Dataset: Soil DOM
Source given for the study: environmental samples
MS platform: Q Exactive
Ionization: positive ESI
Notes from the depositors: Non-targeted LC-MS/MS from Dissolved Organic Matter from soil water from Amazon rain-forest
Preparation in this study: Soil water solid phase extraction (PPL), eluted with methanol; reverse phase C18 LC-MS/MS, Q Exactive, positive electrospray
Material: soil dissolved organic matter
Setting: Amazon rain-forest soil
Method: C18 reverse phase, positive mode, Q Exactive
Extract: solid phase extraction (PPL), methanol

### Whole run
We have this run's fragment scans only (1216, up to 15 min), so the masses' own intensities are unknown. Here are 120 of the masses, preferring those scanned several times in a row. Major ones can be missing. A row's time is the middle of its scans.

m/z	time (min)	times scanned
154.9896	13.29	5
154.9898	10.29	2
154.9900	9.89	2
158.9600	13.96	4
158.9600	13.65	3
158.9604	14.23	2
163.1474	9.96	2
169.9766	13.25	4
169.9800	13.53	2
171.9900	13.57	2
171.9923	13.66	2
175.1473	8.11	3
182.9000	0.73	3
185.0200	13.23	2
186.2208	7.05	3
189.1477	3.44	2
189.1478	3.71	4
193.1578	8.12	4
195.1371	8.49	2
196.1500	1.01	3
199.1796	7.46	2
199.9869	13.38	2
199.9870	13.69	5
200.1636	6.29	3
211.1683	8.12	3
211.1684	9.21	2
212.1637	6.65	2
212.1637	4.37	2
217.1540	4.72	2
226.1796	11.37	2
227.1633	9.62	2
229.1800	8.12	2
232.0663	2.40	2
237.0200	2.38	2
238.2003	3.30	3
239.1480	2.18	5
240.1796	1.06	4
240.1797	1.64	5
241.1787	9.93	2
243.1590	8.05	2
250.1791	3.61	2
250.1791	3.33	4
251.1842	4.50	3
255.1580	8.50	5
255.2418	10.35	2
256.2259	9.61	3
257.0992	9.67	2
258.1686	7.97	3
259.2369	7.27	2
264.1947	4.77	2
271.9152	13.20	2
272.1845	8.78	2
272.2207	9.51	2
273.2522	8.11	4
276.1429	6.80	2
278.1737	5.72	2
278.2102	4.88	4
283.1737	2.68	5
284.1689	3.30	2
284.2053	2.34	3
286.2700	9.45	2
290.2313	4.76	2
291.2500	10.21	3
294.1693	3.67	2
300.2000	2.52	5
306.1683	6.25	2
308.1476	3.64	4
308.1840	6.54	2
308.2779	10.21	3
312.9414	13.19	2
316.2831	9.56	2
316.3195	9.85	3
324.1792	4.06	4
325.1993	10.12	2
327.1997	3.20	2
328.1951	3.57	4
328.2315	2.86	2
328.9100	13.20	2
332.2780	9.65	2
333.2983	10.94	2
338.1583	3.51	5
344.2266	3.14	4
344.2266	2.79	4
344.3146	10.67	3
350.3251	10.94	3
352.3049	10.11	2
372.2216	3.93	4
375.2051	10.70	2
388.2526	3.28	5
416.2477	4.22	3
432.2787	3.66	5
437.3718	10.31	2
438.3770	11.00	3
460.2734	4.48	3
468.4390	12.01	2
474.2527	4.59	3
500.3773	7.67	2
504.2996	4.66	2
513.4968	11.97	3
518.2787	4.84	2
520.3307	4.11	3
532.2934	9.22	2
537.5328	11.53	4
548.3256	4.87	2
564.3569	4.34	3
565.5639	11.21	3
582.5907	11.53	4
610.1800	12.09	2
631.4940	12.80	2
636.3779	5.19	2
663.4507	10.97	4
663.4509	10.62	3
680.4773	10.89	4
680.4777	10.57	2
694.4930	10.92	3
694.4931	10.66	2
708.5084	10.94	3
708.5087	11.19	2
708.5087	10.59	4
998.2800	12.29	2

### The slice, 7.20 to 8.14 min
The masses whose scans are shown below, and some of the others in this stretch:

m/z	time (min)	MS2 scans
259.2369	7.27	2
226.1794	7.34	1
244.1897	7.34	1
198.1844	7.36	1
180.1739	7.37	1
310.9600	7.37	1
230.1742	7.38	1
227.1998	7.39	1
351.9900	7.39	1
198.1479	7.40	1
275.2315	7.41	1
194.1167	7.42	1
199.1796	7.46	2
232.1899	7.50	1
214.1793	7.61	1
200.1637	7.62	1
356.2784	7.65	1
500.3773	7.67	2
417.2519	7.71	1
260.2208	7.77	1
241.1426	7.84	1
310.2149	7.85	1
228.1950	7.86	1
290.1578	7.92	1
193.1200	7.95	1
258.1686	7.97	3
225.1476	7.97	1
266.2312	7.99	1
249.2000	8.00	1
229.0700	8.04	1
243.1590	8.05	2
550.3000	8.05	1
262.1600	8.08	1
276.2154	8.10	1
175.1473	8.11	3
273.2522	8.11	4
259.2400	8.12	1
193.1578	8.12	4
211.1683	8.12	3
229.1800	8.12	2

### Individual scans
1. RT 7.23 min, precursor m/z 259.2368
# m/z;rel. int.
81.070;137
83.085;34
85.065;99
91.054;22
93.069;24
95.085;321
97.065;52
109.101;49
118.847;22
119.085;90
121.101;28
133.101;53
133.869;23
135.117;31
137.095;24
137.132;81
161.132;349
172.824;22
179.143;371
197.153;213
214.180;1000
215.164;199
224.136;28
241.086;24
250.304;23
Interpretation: Mass differences fit C2H7N to 214.180. Low-mass fragments fit 85.065 C5H9O+. Formula candidates: C14H31N2O2+ 0.08.

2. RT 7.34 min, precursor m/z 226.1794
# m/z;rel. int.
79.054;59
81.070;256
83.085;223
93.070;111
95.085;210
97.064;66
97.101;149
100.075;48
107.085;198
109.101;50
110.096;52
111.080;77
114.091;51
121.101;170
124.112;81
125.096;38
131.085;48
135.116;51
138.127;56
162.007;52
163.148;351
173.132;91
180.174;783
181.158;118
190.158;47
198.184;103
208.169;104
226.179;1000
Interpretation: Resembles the [M+H-H2O]+ spectrum of Brassylic acid (O=C(O)CCCCCCCCCCCC(=O)O, m/z 227.1642); the precursor differs by +HN -O. 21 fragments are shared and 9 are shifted. Ion formula C13H24NO2+. Reads as O replaced by NH (such as acid to amide). Treat the relationship as a lead only.
Fragment ions:
- 226.179 C13H24NO2+ (precursor)
- 208.169 C13H22NO+
- 190.158 C13H20N+
- 181.158 C12H21O+
- 180.174 C12H22N+
- 173.132 C13H17+
- 163.148 C12H19+
- 138.127 C9H16N+
- 135.116 C10H15+
- 131.085 C10H11+
- 125.096 C8H13O+
- 124.112 C8H14N+
- 121.101 C9H13+
- 114.091 C6H12NO+
- 111.080 C7H11O+
- 110.096 C7H12N+
- 109.101 C8H13+
- 107.085 C8H11+
- 100.075 C5H10NO+
- 97.101 C7H13+
- 97.064 C6H9O+
- 95.085 C7H11+
- 93.070 C7H9+
- 83.085 C6H11+
- 81.070 C6H9+
- 79.054 C6H7+

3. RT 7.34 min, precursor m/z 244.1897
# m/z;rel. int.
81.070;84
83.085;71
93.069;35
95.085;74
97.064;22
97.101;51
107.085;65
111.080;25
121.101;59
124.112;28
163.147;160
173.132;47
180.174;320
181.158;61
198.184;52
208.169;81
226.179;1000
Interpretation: Likely formula C13H25NO3 ([M+H]+, ion C13H26NO3+). Confidence 0.99. Class: Fatty Acyls.
Chance of each structure for C13H25NO3 [M+H]+:
- 0.21 13-amino-13-oxotridecanoic acid, NC(=O)CCCCCCCCCCCC(=O)O (in silico)
- 0.79 not listed
Fragment ions:
- 226.179 C13H24NO2+
- 208.169 C13H22NO+
- 198.184 C12H24NO+
- 181.158 C12H21O+
- 180.174 C12H22N+
- 173.132 C13H17+
- 163.147 C12H19+
- 121.101 C9H13+
- 107.085 C8H11+
- 97.101 C7H13+
- 95.085 C7H11+
- 83.085 C6H11+
- 81.070 C6H9+

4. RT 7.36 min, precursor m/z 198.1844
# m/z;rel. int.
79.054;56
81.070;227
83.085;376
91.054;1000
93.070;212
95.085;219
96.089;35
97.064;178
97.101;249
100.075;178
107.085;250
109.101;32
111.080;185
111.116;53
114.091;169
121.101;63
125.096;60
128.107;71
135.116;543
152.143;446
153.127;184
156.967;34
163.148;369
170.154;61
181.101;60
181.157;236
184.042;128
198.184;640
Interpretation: Ion formula C12H24NO+; adduct and structure open. Confidence 0.99.
Fragment ions:
- 198.184 C12H24NO+ (precursor)
- 181.157 C12H21O+
- 170.154 C10H20NO+
- 163.148 C12H19+
- 153.127 C10H17O+
- 152.143 C10H18N+
- 135.116 C10H15+
- 128.107 C7H14NO+
- 125.096 C8H13O+
- 121.101 C9H13+
- 114.091 C6H12NO+
- 111.116 C8H15+
- 111.080 C7H11O+
- 107.085 C8H11+
- 100.075 C5H10NO+
- 97.101 C7H13+
- 97.064 C6H9O+
- 95.085 C7H11+
- 93.070 C7H9+
- 91.054 C7H7+
- 83.085 C6H11+
- 81.070 C6H9+
- 79.054 C6H7+

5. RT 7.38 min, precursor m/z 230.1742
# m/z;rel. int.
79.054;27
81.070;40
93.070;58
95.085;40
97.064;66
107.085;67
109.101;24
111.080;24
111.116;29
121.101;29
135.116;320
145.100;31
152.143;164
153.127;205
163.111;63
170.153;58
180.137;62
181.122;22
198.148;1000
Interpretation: Ion formula C12H24NO3+; adduct and structure open. Confidence 1.00.
Fragment ions:
- 198.148 C11H20NO2+
- 180.137 C11H18NO+
- 170.153 C10H20NO+
- 163.111 C11H15O+
- 153.127 C10H17O+
- 152.143 C10H18N+
- 135.116 C10H15+
- 107.085 C8H11+
- 97.064 C6H9O+
- 95.085 C7H11+
- 93.070 C7H9+

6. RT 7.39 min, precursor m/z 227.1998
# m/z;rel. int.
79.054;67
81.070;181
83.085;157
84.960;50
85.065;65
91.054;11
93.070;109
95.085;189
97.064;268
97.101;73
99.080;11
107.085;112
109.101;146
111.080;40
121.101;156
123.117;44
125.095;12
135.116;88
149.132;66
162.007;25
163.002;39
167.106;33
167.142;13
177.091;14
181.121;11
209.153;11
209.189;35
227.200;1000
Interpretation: Ion formula C14H27O2+; adduct and structure open. Confidence 1.00.
Fragment ions:
- 227.200 C14H27O2+ (precursor)
- 209.189 C14H25O+
- 167.142 C11H19O+
- 149.132 C11H17+
- 125.095 C8H13O+
- 123.117 C9H15+
- 121.101 C9H13+
- 111.080 C7H11O+
- 109.101 C8H13+
- 107.085 C8H11+
- 97.101 C7H13+
- 97.064 C6H9O+
- 95.085 C7H11+
- 93.070 C7H9+
- 85.065 C5H9O+
- 83.085 C6H11+
- 81.070 C6H9+
- 79.054 C6H7+

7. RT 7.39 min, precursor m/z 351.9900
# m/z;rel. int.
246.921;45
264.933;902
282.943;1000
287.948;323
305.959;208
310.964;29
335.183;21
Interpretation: Likely inorganic or metal-containing ion. Confidence 0.80.

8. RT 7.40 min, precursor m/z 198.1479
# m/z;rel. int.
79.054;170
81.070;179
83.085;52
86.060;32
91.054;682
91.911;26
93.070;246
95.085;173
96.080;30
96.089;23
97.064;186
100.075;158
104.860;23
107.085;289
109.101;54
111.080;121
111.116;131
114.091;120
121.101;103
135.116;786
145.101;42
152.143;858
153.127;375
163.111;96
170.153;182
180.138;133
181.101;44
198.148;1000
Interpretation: Ion formula C11H20NO2+; adduct and structure open. Confidence 1.00.
Fragment ions:
- 198.148 C11H20NO2+ (precursor)
- 180.138 C11H18NO+
- 170.153 C10H20NO+
- 163.111 C11H15O+
- 153.127 C10H17O+
- 152.143 C10H18N+
- 145.101 C11H13+
- 135.116 C10H15+
- 121.101 C9H13+
- 114.091 C6H12NO+
- 111.116 C8H15+
- 111.080 C7H11O+
- 109.101 C8H13+
- 107.085 C8H11+
- 100.075 C5H10NO+
- 97.064 C6H9O+
- 95.085 C7H11+
- 93.070 C7H9+
- 91.054 C7H7+
- 83.085 C6H11+
- 81.070 C6H9+
- 79.054 C6H7+

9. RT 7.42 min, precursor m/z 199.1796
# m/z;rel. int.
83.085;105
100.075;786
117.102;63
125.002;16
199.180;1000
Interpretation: Likely formula C11H22N2O ([M+H]+, ion C11H23N2O+). Confidence 0.96.
Fragment ions:
- 199.180 C11H23N2O+ (precursor)
- 117.102 C5H13N2O+
- 100.075 C5H10NO+
- 83.085 C6H11+

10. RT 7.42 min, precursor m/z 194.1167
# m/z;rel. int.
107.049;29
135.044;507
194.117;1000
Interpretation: Ion formula C11H16NO2+; adduct and structure open. Confidence 0.99.
Fragment ions:
- 194.117 C11H16NO2+ (precursor)
- 135.044 C8H7O2+
- 107.049 C7H7O+

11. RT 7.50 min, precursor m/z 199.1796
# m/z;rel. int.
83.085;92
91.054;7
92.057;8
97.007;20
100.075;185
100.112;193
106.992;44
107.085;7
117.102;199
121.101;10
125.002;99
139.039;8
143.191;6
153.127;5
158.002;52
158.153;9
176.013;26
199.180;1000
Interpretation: Likely formula C11H22N2O ([M+H]+, ion C11H23N2O+). Confidence 0.92.
Fragment ions:
- 199.180 C11H23N2O+ (precursor)
- 158.153 C9H20NO+
- 121.101 C9H13+
- 117.102 C5H13N2O+
- 100.112 C6H14N+
- 100.075 C5H10NO+
- 83.085 C6H11+

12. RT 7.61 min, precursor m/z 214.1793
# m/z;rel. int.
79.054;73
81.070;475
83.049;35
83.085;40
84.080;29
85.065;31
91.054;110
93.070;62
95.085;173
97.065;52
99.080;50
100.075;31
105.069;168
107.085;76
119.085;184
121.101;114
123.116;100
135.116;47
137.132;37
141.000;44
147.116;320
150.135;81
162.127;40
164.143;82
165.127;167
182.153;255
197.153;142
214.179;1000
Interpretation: Ion formula C12H24NO2+; adduct and structure open. Confidence 1.00.
Fragment ions:
- 214.179 C12H24NO2+ (precursor)
- 197.153 C12H21O2+
- 182.153 C11H20NO+
- 165.127 C11H17O+
- 164.143 C11H18N+
- 162.127 C11H16N+
- 147.116 C11H15+
- 137.132 C10H17+
- 135.116 C10H15+
- 123.116 C9H15+
- 121.101 C9H13+
- 119.085 C9H11+
- 107.085 C8H11+
- 105.069 C8H9+
- 100.075 C5H10NO+
- 99.080 C6H11O+
- 97.065 C6H9O+
- 95.085 C7H11+
- 93.070 C7H9+
- 91.054 C7H7+
- 85.065 C5H9O+
- 84.080 C5H10N+
- 83.085 C6H11+
- 83.049 C5H7O+
- 81.070 C6H9+
- 79.054 C6H7+

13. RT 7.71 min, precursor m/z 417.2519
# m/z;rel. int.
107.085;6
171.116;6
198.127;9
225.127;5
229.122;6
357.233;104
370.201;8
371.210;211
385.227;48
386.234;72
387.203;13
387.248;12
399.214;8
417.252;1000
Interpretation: Likely formula C27H32N2O2 ([M+H]+, ion C27H33N2O2+). Confidence 0.72.
Fragment ions:
- 417.252 C27H33N2O2+ (precursor)
- 386.234 C26H30N2O+•
- 385.227 C26H29N2O+
- 371.210 C25H27N2O+
- 198.127 C14H16N+

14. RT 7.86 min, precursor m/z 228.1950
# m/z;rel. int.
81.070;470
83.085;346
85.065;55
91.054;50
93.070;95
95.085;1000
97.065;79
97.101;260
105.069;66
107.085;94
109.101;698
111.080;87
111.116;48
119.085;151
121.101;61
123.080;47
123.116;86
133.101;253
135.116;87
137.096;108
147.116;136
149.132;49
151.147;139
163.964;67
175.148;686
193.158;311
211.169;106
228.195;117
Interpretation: Ion formula C13H26NO2+; adduct and structure open. Confidence 1.00.
Fragment ions:
- 228.195 C13H26NO2+ (precursor)
- 211.169 C13H23O2+
- 193.158 C13H21O+
- 175.148 C13H19+
- 151.147 C11H19+
- 149.132 C11H17+
- 147.116 C11H15+
- 135.116 C10H15+
- 133.101 C10H13+
- 123.116 C9H15+
- 123.080 C8H11O+
- 121.101 C9H13+
- 119.085 C9H11+
- 111.116 C8H15+
- 111.080 C7H11O+
- 109.101 C8H13+
- 107.085 C8H11+
- 105.069 C8H9+
- 97.101 C7H13+
- 97.065 C6H9O+
- 95.085 C7H11+
- 93.070 C7H9+
- 91.054 C7H7+
- 85.065 C5H9O+
- 83.085 C6H11+
- 81.070 C6H9+

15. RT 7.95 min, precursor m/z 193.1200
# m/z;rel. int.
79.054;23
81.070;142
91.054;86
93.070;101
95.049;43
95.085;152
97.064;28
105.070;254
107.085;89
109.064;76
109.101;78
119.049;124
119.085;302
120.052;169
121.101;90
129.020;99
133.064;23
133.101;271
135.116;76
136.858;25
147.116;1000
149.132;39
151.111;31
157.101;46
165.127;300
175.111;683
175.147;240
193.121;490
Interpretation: Low-mass fragments fit 165.127 C11H17O+, 147.116 C11H15+, 135.116 C10H15+, 133.101 C10H13+, 121.101 C9H13+, 119.085 C9H11+, 109.101 C8H13+, 109.064 C7H9O+, 105.070 C8H9+, 95.085 C7H11+, 93.070 C7H9+, 91.054 C7H7+, 81.070 C6H9+.

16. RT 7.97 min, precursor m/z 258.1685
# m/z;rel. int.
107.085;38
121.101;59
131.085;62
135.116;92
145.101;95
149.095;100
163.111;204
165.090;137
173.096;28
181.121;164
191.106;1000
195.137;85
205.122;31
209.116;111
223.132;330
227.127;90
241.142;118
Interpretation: Ion formula C13H24NO4+; adduct and structure open. Confidence 1.00.
Fragment ions:
- 241.142 C13H21O4+
- 227.127 C12H19O4+
- 223.132 C13H19O3+
- 209.116 C12H17O3+
- 195.137 C12H19O2+
- 191.106 C12H15O2+
- 181.121 C11H17O2+
- 165.090 C10H13O2+
- 163.111 C11H15O+
- 149.095 C10H13O+
- 145.101 C11H13+
- 135.116 C10H15+
- 131.085 C10H11+
- 121.101 C9H13+

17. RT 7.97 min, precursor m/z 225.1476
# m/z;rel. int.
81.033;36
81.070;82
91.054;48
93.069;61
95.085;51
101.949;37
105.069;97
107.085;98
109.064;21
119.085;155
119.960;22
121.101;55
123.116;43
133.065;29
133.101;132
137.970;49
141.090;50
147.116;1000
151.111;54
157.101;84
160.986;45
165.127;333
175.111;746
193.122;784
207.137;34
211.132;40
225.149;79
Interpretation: Likely formula C13H20O3 ([M+H]+, ion C13H21O3+). Confidence 0.97.
Fragment ions:
- 225.149 C13H21O3+ (precursor)
- 211.132 C12H19O3+
- 193.122 C12H17O2+
- 175.111 C12H15O+
- 165.127 C11H17O+
- 157.101 C12H13+
- 151.111 C10H15O+
- 147.116 C11H15+
- 141.090 C8H13O2+
- 133.101 C10H13+
- 123.116 C9H15+
- 121.101 C9H13+
- 119.085 C9H11+
- 107.085 C8H11+
- 105.069 C8H9+
- 95.085 C7H11+
- 93.069 C7H9+
- 91.054 C7H7+
- 81.070 C6H9+

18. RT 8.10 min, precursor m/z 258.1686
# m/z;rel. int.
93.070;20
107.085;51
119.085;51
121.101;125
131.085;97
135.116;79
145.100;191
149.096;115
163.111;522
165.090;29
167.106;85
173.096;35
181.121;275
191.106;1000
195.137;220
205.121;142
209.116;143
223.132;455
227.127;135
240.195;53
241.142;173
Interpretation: Ion formula C13H24NO4+; adduct and structure open. Confidence 1.00.
Fragment ions:
- 241.142 C13H21O4+
- 227.127 C12H19O4+
- 223.132 C13H19O3+
- 209.116 C12H17O3+
- 205.121 C13H17O2+
- 195.137 C12H19O2+
- 191.106 C12H15O2+
- 181.121 C11H17O2+
- 167.106 C10H15O2+
- 163.111 C11H15O+
- 149.096 C10H13O+
- 145.100 C11H13+
- 135.116 C10H15+
- 131.085 C10H11+
- 121.101 C9H13+
- 119.085 C9H11+
- 107.085 C8H11+

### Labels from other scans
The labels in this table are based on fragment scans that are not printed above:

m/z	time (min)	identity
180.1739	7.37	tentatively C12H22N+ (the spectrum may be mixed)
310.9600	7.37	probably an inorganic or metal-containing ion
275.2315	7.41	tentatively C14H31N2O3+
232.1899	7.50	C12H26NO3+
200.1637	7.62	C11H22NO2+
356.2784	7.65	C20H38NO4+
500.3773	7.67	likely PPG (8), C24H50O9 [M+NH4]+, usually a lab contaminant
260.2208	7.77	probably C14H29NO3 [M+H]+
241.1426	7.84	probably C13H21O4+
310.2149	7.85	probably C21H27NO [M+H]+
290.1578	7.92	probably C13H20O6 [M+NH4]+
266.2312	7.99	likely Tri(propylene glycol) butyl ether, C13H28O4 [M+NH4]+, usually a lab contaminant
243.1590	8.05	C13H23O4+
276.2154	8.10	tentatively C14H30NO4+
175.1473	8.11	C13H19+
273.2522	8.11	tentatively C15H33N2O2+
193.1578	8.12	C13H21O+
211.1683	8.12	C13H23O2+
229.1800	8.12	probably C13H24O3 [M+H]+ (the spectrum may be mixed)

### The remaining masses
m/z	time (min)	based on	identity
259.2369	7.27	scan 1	unknown
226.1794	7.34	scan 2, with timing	probably [M+H-H2O]+ of the molecule that gives 244.1897 (C13H25NO3)
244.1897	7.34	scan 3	probably C13H25NO3 [M+H]+
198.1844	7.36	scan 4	C12H24NO+
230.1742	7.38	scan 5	C12H24NO3+
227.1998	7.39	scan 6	C14H27O2+
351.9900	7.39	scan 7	probably an inorganic or metal-containing ion
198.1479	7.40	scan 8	C11H20NO2+
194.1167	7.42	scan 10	C11H16NO2+
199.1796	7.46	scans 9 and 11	probably C11H22N2O [M+H]+
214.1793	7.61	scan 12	C12H24NO2+
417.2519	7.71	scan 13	probably C27H32N2O2 [M+H]+
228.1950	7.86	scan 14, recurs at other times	C13H26NO2+ (perhaps background, or a peak's tail)
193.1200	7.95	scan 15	unknown
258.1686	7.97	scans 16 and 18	C13H24NO4+
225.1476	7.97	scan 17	probably C13H20O3 [M+H]+
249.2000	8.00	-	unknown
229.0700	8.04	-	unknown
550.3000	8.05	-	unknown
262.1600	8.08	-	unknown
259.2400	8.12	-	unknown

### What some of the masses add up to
- At 7.34 min, 2 masses probably come from one molecule, C13H25NO3: 244.1897 [M+H]+ and 226.1794 [M+H-H2O]+.